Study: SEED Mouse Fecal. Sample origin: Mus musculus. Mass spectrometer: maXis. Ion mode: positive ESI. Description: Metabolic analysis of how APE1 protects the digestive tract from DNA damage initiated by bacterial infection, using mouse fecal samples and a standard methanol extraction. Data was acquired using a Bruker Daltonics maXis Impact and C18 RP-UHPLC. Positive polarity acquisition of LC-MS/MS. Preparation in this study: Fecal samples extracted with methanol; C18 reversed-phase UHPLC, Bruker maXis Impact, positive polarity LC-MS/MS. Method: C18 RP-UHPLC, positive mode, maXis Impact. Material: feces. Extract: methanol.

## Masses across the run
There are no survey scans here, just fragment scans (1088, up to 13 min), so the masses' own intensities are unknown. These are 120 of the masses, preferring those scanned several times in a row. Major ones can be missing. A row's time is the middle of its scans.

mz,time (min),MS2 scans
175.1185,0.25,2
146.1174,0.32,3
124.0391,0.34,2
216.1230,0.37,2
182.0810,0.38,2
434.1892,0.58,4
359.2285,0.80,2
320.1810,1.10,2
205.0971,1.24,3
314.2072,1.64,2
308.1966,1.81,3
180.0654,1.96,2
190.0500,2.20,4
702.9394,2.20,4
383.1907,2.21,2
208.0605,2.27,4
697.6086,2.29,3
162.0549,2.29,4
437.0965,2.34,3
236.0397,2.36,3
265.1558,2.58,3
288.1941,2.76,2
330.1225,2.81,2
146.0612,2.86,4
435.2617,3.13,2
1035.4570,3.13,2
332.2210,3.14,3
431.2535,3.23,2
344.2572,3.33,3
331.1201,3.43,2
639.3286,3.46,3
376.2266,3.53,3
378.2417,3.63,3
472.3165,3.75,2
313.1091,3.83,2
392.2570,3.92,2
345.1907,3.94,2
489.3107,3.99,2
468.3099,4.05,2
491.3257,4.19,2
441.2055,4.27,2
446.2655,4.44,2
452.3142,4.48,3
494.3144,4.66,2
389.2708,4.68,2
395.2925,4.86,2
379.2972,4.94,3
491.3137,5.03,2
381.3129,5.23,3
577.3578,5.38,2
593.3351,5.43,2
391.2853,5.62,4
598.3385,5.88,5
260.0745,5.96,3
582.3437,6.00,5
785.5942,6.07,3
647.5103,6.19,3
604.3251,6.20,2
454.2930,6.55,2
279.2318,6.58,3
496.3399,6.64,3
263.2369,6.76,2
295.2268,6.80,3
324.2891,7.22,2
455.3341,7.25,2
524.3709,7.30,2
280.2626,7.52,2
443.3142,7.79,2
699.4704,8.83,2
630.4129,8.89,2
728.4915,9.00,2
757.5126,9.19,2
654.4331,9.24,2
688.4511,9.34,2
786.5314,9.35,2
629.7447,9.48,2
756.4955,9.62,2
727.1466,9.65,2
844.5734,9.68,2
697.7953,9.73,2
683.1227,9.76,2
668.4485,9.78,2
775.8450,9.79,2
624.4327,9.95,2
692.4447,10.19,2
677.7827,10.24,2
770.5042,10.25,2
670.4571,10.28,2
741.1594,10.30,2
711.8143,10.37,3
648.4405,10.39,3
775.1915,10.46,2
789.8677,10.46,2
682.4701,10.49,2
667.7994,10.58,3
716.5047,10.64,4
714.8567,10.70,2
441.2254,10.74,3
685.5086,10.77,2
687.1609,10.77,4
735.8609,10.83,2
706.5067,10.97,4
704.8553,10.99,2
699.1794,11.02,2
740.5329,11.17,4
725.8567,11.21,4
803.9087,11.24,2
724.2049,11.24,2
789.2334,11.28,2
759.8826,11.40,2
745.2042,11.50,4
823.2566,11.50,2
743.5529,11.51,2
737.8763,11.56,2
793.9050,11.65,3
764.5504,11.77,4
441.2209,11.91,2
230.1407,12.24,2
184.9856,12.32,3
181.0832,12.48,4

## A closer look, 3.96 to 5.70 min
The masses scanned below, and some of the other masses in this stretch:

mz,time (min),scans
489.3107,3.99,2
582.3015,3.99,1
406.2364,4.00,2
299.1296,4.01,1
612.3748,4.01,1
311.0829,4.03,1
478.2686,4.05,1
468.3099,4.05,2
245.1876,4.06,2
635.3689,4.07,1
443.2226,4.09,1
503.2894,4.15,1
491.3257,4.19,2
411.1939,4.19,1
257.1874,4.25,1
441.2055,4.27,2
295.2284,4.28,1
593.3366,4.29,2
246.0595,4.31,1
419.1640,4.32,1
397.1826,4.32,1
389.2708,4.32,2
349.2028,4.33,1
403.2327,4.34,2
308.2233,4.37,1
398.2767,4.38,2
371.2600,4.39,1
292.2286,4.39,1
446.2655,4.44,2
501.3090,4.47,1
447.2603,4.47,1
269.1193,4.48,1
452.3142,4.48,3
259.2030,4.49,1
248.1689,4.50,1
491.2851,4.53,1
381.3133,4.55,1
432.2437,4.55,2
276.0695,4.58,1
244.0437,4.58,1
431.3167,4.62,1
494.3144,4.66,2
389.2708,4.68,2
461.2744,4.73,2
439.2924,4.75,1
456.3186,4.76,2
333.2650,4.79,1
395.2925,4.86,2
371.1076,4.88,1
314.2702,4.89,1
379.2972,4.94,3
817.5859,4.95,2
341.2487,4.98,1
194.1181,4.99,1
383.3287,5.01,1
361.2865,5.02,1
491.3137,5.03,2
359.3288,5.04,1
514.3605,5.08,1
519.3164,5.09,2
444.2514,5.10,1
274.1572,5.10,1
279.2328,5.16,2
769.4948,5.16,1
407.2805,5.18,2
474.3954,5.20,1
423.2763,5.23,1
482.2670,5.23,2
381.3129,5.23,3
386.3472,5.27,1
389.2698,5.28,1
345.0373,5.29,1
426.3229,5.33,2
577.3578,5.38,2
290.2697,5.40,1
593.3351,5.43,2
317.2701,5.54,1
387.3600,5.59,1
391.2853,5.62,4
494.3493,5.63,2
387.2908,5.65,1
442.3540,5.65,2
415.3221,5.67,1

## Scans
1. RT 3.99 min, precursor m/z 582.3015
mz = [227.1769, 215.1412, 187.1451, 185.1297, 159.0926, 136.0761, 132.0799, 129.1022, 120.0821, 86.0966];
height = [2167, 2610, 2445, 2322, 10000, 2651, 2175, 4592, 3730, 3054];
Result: By mass alone: 86.0966 C5H12N+.

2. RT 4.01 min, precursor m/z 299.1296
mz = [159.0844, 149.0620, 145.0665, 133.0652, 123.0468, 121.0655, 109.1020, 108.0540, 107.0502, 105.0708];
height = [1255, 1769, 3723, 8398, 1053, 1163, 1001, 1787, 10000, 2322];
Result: Likely Enterolactone, O=C1OCC(Cc2cccc(O)c2)C1Cc1cccc(O)c1 (C18H18O4, [M+H]+). A better scan would help confirm this.
Ranked candidates for C18H18O4 [M+H]+: Enterolactone, O=C1OCC(Cc2cccc(O)c2)C1Cc1cccc(O)c1 (77%) | something else (23%)
Peak formulas, by exact mass: 133.0652: C9H9O+ | 121.0655: C8H9O+ | 109.1020: C8H13+ | 107.0502: C7H7O+ | 105.0708: C8H9+

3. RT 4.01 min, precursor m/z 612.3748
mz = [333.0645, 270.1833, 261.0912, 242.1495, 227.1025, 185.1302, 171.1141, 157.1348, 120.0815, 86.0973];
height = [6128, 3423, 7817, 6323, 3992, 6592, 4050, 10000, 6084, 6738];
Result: By mass alone: 157.1348 C8H17N2O+, 120.0815 C8H10N+, 86.0973 C5H12N+.

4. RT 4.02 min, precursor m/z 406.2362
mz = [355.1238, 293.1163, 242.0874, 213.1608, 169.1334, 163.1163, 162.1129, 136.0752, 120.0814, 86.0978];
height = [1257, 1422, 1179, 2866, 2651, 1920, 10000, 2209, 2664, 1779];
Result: Likely formula C21H31N3O5 ([M+H]+, ion C21H32N3O5+). A better scan would help confirm this.
Peak formulas, by exact mass: 213.1608: C11H21N2O2+ | 169.1334: C9H17N2O+ | 162.1129: C7H16NO3+ | 136.0752: C8H10NO+ | 120.0814: C8H10N+ | 86.0978: C5H12N+

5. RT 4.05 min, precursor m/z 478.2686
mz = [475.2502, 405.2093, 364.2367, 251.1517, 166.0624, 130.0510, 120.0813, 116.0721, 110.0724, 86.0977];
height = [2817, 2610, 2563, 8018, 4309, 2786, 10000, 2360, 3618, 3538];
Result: By mass alone: 120.0813 C8H10N+, 116.0721 C5H10NO2+, 86.0977 C5H12N+.

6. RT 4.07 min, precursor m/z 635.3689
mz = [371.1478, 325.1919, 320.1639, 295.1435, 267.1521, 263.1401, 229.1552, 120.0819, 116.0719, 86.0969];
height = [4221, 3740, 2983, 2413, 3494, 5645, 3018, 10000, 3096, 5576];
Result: By mass alone: 116.0719 C5H10NO2+, 86.0969 C5H12N+.

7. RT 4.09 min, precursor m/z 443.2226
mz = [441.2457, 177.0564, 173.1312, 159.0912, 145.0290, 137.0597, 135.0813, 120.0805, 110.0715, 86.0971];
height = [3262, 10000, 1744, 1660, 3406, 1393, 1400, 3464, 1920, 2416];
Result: Best ion formula, uncertain: C24H31N2O6+. A better scan would help confirm this.
Peak formulas, by exact mass: 173.1312: C13H17+ | 159.0912: C10H11N2+ | 145.0290: C9H5O2+ | 137.0597: C8H9O2+ | 135.0813: C9H11O+ | 120.0805: C8H10N+ | 86.0971: C5H12N+

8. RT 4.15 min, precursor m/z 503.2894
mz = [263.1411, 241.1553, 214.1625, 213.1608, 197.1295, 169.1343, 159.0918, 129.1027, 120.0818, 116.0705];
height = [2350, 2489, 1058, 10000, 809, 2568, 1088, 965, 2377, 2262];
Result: Likely formula C26H38N4O6 ([M+H]+, ion C26H39N4O6+).
Peak formulas, by exact mass: 241.1553: C12H21N2O3+ | 213.1608: C11H21N2O2+ | 197.1295: C10H17N2O2+ | 169.1343: C9H17N2O+ | 159.0918: C10H11N2+ | 129.1027: C6H13N2O+ | 120.0818: C8H10N+ | 116.0705: C5H10NO2+

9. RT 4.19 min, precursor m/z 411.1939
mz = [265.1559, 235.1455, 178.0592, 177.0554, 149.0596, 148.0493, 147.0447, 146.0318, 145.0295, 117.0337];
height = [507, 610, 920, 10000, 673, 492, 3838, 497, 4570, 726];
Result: Likely COc1cc(C=CC(=O)NCCCCNC(=O)C=Cc2ccc(O)cc2)ccc1O (C23H26N2O5, [M+H]+).
Ranked candidates for C23H26N2O5 [M+H]+: COc1cc(C=CC(=O)NCCCCNC(=O)C=Cc2ccc(O)cc2)ccc1O (72%) | Coumaroyl feruloylputrescine, COc1cc(C=CC(=O)N(CCCCN)C(=O)C=Cc2ccc(O)cc2)ccc1O (4%) | something else (24%)
Peak formulas, by exact mass: 265.1559: C14H21N2O3+ | 235.1455: C13H19N2O2+ | 177.0554: C10H9O3+ feruloyl acylium | 149.0596: C9H9O2+ | 147.0447: C9H7O2+ coumaroyl acylium | 145.0295: C9H5O2+ | 117.0337: C8H5O+

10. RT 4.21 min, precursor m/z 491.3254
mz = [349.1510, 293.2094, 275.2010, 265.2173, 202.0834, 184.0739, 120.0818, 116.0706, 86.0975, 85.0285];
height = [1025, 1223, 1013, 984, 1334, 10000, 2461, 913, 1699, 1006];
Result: By mass alone: 120.0818 C8H10N+, 116.0706 C5H10NO2+, 86.0975 C5H12N+, 85.0285 C4H5O2+.

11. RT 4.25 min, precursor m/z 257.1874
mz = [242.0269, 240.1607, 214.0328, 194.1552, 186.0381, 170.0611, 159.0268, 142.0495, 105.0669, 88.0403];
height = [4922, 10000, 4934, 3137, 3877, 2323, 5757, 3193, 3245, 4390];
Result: Precursor loses NH3 to 240.1607. By mass alone: 88.0403 C3H6NO2+.

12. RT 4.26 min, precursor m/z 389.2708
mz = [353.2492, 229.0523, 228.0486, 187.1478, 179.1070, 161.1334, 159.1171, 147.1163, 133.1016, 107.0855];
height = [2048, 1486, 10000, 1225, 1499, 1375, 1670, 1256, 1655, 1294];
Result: The ion is C24H37O4+. Likely class: Steroids and steroid derivatives.
Peak formulas, by exact mass: 353.2492: C24H33O2+ | 187.1478: C14H19+ | 179.1070: C11H15O2+ | 161.1334: C12H17+ | 159.1171: C12H15+ | 147.1163: C11H15+ | 133.1016: C10H13+ | 107.0855: C8H11+

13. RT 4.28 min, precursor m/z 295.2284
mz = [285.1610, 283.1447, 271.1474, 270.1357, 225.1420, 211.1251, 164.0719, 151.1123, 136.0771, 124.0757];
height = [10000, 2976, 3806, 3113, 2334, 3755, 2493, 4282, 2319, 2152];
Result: Not annotated.

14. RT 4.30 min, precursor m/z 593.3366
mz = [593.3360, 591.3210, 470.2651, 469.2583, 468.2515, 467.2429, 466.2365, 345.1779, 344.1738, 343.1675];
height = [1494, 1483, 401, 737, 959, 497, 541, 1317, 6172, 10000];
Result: Likely formula C33H44N4O6 ([M+H]+, ion C33H45N4O6+). A better scan would help confirm this.
Ranked candidates for C33H44N4O6 [M+H]+: CCC1=C(C)C(=O)NC1CC1=NC(=Cc2[nH]c(CC3NC(=O)C(CC)C3C)c(C)c2CCC(=O)O)C(CCC(=O)O)=C1C (in silico) (10%) | CCC=C(C)C(Cc1[nH]c(C=C2N=C(CC3NC(=O)C(C)=C3CC)C(C)=C2CCC(=O)O)c(CCC(=O)O)c1C)NC=O (3%) | something else (87%)
Peak formulas, by exact mass: 593.3360: C33H45N4O6+ (precursor) | 469.2583: C28H37O6+ | 467.2429: C28H35O6+ | 344.1738: C22H22N3O+

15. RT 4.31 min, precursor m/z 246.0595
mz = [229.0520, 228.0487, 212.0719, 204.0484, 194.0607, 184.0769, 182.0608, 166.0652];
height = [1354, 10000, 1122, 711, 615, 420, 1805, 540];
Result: Likely formula C13H11NO2S ([M+H]+, ion C13H12NO2S+). A better scan would help confirm this.
Peak formulas, by exact mass: 228.0487: C13H10NOS+ | 212.0719: C13H10NO2+ | 204.0484: C11H10NOS+ | 194.0607: C13H8NO+ | 184.0769: C12H10NO+ | 182.0608: C12H8NO+ | 166.0652: C12H8N+

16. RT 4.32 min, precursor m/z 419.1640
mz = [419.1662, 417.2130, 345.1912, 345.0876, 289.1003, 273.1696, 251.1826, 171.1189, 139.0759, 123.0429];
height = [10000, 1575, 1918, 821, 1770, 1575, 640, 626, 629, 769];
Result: Not annotated.

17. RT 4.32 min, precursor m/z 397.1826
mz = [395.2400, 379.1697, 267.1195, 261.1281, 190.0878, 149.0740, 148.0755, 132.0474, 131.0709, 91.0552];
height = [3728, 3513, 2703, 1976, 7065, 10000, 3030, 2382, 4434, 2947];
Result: Precursor loses H2O to 379.1697. By mass alone: 91.0552 C7H7+.

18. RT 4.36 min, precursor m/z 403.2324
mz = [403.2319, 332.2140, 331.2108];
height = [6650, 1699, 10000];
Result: Likely formula C18H36O8 ([M+Na]+, ion C18H36NaO8+).

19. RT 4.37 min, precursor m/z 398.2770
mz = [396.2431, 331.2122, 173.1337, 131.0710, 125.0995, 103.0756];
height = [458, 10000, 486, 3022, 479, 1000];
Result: Appears at about the same time as scan 18, and together they fit one molecule, C18H36O8, as [M+Na]+ there and [M+NH4]+ here. So this ion is probably C18H40NO8+.
Peak formulas, by exact mass: 331.2122: C17H31O6+ | 173.1337: C13H17+ | 131.0710: C6H11O3+ | 103.0756: C5H11O2+

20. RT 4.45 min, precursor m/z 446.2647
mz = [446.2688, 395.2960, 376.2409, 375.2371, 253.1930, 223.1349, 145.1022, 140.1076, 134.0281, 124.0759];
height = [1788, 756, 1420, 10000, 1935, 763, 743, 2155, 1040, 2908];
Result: By mass alone: 145.1022 C11H13+. Tentative formulas, best first: C24H36N3O5+, score 0.15.

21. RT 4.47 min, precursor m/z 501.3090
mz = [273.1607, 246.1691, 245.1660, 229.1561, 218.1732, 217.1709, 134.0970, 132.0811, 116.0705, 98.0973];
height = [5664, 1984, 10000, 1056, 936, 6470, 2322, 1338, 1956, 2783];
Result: By mass alone: 134.0970 C9H12N+, 132.0811 C9H10N+, 116.0705 C5H10NO2+, 98.0973 C6H12N+.

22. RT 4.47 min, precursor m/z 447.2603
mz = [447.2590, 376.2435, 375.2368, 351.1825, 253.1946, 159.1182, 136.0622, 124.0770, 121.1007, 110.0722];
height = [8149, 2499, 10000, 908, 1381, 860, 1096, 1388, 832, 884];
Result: By mass alone: 124.0770 C7H10NO+.

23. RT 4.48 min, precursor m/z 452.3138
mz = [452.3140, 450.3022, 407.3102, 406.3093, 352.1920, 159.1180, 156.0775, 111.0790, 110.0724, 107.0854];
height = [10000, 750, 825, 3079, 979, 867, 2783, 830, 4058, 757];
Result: Likely formula C24H41N3O5 ([M+H]+, ion C24H42N3O5+). A better scan would help confirm this.
Peak formulas, by exact mass: 452.3140: C24H42N3O5+ (precursor) | 406.3093: C23H40N3O3+ | 159.1180: C12H15+ | 156.0775: C6H10N3O2+ | 107.0854: C8H11+

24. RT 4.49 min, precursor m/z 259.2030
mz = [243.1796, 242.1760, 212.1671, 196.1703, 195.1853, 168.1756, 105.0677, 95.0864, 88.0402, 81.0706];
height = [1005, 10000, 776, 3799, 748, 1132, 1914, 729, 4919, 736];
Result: Likely formula C13H26N2O3 ([M+H]+, ion C13H27N2O3+). Likely class: Carboxylic acids and derivatives.
Ranked candidates for C13H26N2O3 [M+H]+: CCCCCCCCCC(=O)NC(CN)C(=O)O (in silico) (21%) | something else (79%)
Peak formulas, by exact mass: 242.1760: C13H24NO3+ | 196.1703: C12H22NO+ | 195.1853: C12H23N2+ | 168.1756: C11H22N+ | 95.0864: C7H11+ | 88.0402: C3H6NO2+ | 81.0706: C6H9+

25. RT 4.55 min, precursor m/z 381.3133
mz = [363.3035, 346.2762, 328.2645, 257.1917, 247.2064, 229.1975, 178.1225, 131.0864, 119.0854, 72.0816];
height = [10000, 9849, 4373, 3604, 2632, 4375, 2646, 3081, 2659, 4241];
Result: Best ion formula, uncertain: C22H41N2O3+.
Peak formulas, by exact mass: 363.3035: C22H39N2O2+ | 346.2762: C22H36NO2+ | 328.2645: C22H34NO+ | 247.2064: C17H27O+ | 178.1225: C11H16NO+ | 131.0864: C10H11+ | 119.0854: C9H11+ | 72.0816: C4H10N+

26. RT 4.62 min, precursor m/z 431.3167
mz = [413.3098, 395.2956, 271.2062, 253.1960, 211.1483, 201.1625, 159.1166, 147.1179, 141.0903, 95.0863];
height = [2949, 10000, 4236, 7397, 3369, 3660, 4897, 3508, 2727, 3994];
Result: The ion is C27H43O4+.
Peak formulas, by exact mass: 395.2956: C27H39O2+ | 271.2062: C19H27O+ | 253.1960: C19H25+ | 211.1483: C16H19+ | 201.1625: C15H21+ | 159.1166: C12H15+ | 147.1179: C11H15+ | 141.0903: C8H13O2+ | 95.0863: C7H11+

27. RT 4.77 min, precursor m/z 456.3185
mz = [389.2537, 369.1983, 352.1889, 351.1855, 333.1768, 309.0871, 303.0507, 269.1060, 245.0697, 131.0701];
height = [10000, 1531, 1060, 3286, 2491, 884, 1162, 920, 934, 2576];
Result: Likely formula C21H42O9 ([M+NH4]+, ion C21H46NO9+). A better scan would help confirm this.
Peak formulas, by exact mass: 389.2537: C20H37O7+ | 131.0701: C6H11O3+

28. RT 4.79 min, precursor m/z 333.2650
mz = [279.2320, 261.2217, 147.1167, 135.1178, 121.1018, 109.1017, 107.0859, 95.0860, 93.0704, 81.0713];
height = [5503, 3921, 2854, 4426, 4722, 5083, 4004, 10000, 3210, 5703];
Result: Likely formula C18H36O5 ([M+H]+, ion C18H37O5+). Likely class: Fatty Acyls.
Peak formulas, by exact mass: 279.2320: C18H31O2+ | 261.2217: C18H29O+ | 147.1167: C11H15+ | 135.1178: C10H15+ | 121.1018: C9H13+ | 109.1017: C8H13+ | 107.0859: C8H11+ | 95.0860: C7H11+ | 93.0704: C7H9+ | 81.0713: C6H9+

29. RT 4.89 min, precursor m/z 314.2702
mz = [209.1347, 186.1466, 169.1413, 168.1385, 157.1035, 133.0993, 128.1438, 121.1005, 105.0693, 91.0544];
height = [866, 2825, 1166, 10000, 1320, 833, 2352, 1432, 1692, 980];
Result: Best ion formula, uncertain: C18H36NO3+.
Peak formulas, by exact mass: 168.1385: C10H18NO+ | 128.1438: C8H18N+ | 121.1005: C9H13+ | 105.0693: C8H9+ | 91.0544: C7H7+

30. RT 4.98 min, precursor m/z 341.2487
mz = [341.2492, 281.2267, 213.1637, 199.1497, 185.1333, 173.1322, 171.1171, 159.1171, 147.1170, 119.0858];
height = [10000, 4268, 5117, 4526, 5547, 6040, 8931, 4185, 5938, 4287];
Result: Likely formula C23H36O4 ([M+H-2H2O]+, ion C23H33O2+).
Ranked candidates for C23H36O4 [M+H-2H2O]+: CC(CC(=O)O)C1CCC2C3C=CC4CC(O)CCC4(C)C3CC(O)C12C (8%) | CC(CC(=O)O)C1C=CC2C3C(O)CC4CC(O)CCC4(C)C3CCC12C (in silico) (3%) | something else (89%)
Peak formulas, by exact mass: 341.2492: C23H33O2+ (precursor) | 281.2267: C21H29+ | 213.1637: C16H21+ | 199.1497: C15H19+ | 185.1333: C14H17+ | 173.1322: C13H17+ | 171.1171: C13H15+ | 159.1171: C12H15+ | 147.1170: C11H15+ | 119.0858: C9H11+

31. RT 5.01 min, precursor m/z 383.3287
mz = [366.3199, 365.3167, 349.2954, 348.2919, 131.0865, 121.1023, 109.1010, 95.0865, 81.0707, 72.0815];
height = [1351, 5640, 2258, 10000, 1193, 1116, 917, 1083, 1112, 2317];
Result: Likely formula C22H42N2O3 ([M+H]+, ion C22H43N2O3+).
Peak formulas, by exact mass: 365.3167: C22H41N2O2+ | 348.2919: C22H38NO2+ | 131.0865: C10H11+ | 121.1023: C9H13+ | 109.1010: C8H13+ | 95.0865: C7H11+ | 81.0707: C6H9+ | 72.0815: C4H10N+

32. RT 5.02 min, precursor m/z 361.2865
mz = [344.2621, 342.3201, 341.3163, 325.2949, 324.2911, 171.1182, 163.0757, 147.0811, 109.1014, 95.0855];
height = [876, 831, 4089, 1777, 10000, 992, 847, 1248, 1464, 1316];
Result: The ion is C22H37N2O2+. A better scan would help confirm this. Some main peaks are unassigned, so the spectrum may be mixed.

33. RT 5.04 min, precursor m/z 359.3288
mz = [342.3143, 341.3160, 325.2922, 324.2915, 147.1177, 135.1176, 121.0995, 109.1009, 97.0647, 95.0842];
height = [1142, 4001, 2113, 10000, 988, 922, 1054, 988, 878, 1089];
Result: Likely formula C20H42N2O3 ([M+H]+, ion C20H43N2O3+). A better scan would help confirm this.
Ranked candidates for C20H42N2O3 [M+H]+: NCCCCNC(=O)CCCCCCCCC(O)CCCCCCO (in silico) (7%) | NCCCCNC(=O)CCCCCCCC(O)CCCCCCCO (in silico) (6%) | something else (87%)
Peak formulas, by exact mass: 341.3160: C20H41N2O2+ | 324.2915: C20H38NO2+ | 147.1177: C11H15+ | 135.1176: C10H15+ | 109.1009: C8H13+ | 97.0647: C6H9O+ | 95.0842: C7H11+

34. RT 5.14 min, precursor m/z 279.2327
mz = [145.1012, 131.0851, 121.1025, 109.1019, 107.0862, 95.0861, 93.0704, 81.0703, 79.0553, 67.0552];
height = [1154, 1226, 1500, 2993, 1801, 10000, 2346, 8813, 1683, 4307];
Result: [M+H]+ of FA 18:3, C18H30O2; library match, given at the level the spectrum supports.
Peak formulas, by exact mass: 145.1012: C11H13+ | 131.0851: C10H11+ | 121.1025: C9H13+ | 109.1019: C8H13+ | 107.0862: C8H11+ | 95.0861: C7H11+ | 93.0704: C7H9+ | 81.0703: C6H9+ | 79.0553: C6H7+ | 67.0552: C5H7+

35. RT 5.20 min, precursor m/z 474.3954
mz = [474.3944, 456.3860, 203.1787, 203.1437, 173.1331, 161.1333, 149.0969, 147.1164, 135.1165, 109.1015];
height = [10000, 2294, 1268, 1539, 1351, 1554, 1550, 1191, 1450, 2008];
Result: The ion is C30H52NO3+.
Peak formulas, by exact mass: 474.3944: C30H52NO3+ (precursor) | 456.3860: C30H50NO2+ | 203.1787: C15H23+ | 203.1437: C14H19O+ | 173.1331: C13H17+ | 161.1333: C12H17+ | 149.0969: C10H13O+ | 147.1164: C11H15+ | 135.1165: C10H15+ | 109.1015: C8H13+

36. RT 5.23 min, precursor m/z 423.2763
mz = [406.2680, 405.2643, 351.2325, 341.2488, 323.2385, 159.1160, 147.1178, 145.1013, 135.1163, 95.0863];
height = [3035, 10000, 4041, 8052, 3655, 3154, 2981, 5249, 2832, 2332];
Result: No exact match. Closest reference: 12-Ketolithocholic acid, CC(CCC(=O)O)C1CCC2C3CCC4CC(O)CCC4(C)C3CC(=O)C12C ([M+H]+ 391.2843), shifted by +31.9898 (+O2). So [M+H]+ of C24H38O6. Treat the relationship as a lead only.
Peak formulas, by exact mass: 405.2643: C24H37O5+ | 351.2325: C24H31O2+ | 341.2488: C23H33O2+ | 159.1160: C12H15+ | 147.1178: C11H15+ | 145.1013: C11H13+ | 135.1163: C10H15+ | 95.0863: C7H11+

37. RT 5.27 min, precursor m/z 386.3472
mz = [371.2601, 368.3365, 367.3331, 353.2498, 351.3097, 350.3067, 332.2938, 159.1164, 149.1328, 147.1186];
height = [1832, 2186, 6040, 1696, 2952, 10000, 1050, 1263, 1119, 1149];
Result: By mass alone: 149.1328 C11H17+.

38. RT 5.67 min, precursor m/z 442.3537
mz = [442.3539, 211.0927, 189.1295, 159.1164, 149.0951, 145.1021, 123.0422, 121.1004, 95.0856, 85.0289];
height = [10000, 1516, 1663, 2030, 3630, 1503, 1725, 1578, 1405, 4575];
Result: Best ion formula, uncertain: C25H48NO5+. A better scan would help confirm this.
Peak formulas, by exact mass: 442.3539: C25H48NO5+ (precursor) | 159.1164: C12H15+ | 149.0951: C10H13O+ | 145.1021: C11H13+ | 121.1004: C9H13+ | 95.0856: C7H11+ | 85.0289: C4H5O2+

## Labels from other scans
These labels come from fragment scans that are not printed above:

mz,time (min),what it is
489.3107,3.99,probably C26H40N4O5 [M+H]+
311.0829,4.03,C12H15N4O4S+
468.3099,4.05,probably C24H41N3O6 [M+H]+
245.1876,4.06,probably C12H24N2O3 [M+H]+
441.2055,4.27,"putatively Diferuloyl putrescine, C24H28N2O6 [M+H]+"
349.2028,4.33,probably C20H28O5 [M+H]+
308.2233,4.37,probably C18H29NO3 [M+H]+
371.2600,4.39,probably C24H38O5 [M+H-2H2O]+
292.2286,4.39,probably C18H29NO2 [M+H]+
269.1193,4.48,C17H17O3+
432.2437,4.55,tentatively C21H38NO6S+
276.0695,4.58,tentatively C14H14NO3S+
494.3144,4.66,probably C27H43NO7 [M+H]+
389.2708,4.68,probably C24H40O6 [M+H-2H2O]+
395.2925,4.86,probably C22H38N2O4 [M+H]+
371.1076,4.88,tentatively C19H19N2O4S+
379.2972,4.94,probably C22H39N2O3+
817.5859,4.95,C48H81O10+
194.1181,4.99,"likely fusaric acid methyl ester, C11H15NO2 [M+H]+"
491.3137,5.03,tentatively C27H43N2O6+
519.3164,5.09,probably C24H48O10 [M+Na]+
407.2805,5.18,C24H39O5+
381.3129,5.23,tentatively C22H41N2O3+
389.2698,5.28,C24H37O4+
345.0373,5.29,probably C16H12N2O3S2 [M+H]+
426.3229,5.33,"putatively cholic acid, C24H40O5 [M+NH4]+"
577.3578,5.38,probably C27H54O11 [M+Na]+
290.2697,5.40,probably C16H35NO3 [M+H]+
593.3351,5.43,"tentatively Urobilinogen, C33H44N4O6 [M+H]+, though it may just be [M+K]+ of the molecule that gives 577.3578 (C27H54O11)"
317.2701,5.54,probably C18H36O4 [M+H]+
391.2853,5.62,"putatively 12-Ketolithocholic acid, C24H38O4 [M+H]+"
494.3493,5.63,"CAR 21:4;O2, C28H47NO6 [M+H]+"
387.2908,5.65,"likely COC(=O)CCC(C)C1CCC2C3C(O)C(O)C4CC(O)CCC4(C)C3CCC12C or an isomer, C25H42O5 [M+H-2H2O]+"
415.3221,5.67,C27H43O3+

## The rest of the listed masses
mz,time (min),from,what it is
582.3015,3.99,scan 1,unknown
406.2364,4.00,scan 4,probably C21H31N3O5 [M+H]+
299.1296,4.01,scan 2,"likely Enterolactone, C18H18O4 [M+H]+"
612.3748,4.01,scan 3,unknown
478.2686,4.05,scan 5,unknown
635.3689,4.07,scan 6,unknown
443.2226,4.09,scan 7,tentatively C24H31N2O6+
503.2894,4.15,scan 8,probably C26H38N4O6 [M+H]+
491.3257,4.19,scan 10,unknown
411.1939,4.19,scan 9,"likely COc1cc(C=CC(=O)NCCCCNC(=O)C=Cc2ccc(O)cc2)ccc1O, C23H26N2O5 [M+H]+"
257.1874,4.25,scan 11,unknown
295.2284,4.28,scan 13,unknown
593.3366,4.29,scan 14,probably C33H44N4O6 [M+H]+
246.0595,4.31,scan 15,probably C13H11NO2S [M+H]+
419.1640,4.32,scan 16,unknown
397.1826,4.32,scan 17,unknown
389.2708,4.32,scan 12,C24H37O4+
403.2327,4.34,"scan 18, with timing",probably [M+Na]+ of the molecule that gives 398.2767 (C18H36O8)
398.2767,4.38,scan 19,probably C18H36O8 [M+NH4]+
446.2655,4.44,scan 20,unknown
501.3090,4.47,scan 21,unknown
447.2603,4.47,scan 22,unknown
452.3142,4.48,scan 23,probably C24H41N3O5 [M+H]+
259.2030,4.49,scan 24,probably C13H26N2O3 [M+H]+
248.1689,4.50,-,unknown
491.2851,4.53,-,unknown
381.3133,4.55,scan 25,tentatively C22H41N2O3+
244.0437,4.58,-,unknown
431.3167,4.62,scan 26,C27H43O4+
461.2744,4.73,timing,probably [M+Na]+ of the molecule that gives 456.3186 (C21H42O9)
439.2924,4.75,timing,probably [M+H]+ of the molecule that gives 456.3186 (C21H42O9)
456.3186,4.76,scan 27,probably C21H42O9 [M+NH4]+
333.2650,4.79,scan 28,probably C18H36O5 [M+H]+
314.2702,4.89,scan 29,tentatively C18H36NO3+
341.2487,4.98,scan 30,probably C23H36O4 [M+H-2H2O]+
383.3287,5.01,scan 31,probably C22H42N2O3 [M+H]+
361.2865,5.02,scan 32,probably C22H37N2O2+ (the spectrum may be mixed)
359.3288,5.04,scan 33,probably C20H42N2O3 [M+H]+
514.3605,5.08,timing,probably [M+NH4]+ of the molecule that gives 519.3164 (C24H48O10)
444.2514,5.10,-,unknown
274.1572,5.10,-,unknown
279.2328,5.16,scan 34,"putatively FA 18:3, C18H30O2 [M+H]+"
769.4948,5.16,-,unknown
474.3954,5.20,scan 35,C30H52NO3+
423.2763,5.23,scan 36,probably C24H38O6 [M+H]+
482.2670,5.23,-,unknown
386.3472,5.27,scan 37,unknown
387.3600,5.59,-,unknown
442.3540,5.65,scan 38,tentatively C25H48NO5+

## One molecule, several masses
- At 4.38 min, 2 masses probably come from one molecule, C18H36O8: 398.2767 [M+NH4]+ and 403.2327 [M+Na]+.
- At 4.76 min, 3 masses probably come from one molecule, C21H42O9: 456.3186 [M+NH4]+, 439.2924 [M+H]+ and 461.2744 [M+Na]+.
- At 5.09 min, 2 masses probably come from one molecule, C24H48O10: 519.3164 [M+Na]+ and 514.3605 [M+NH4]+.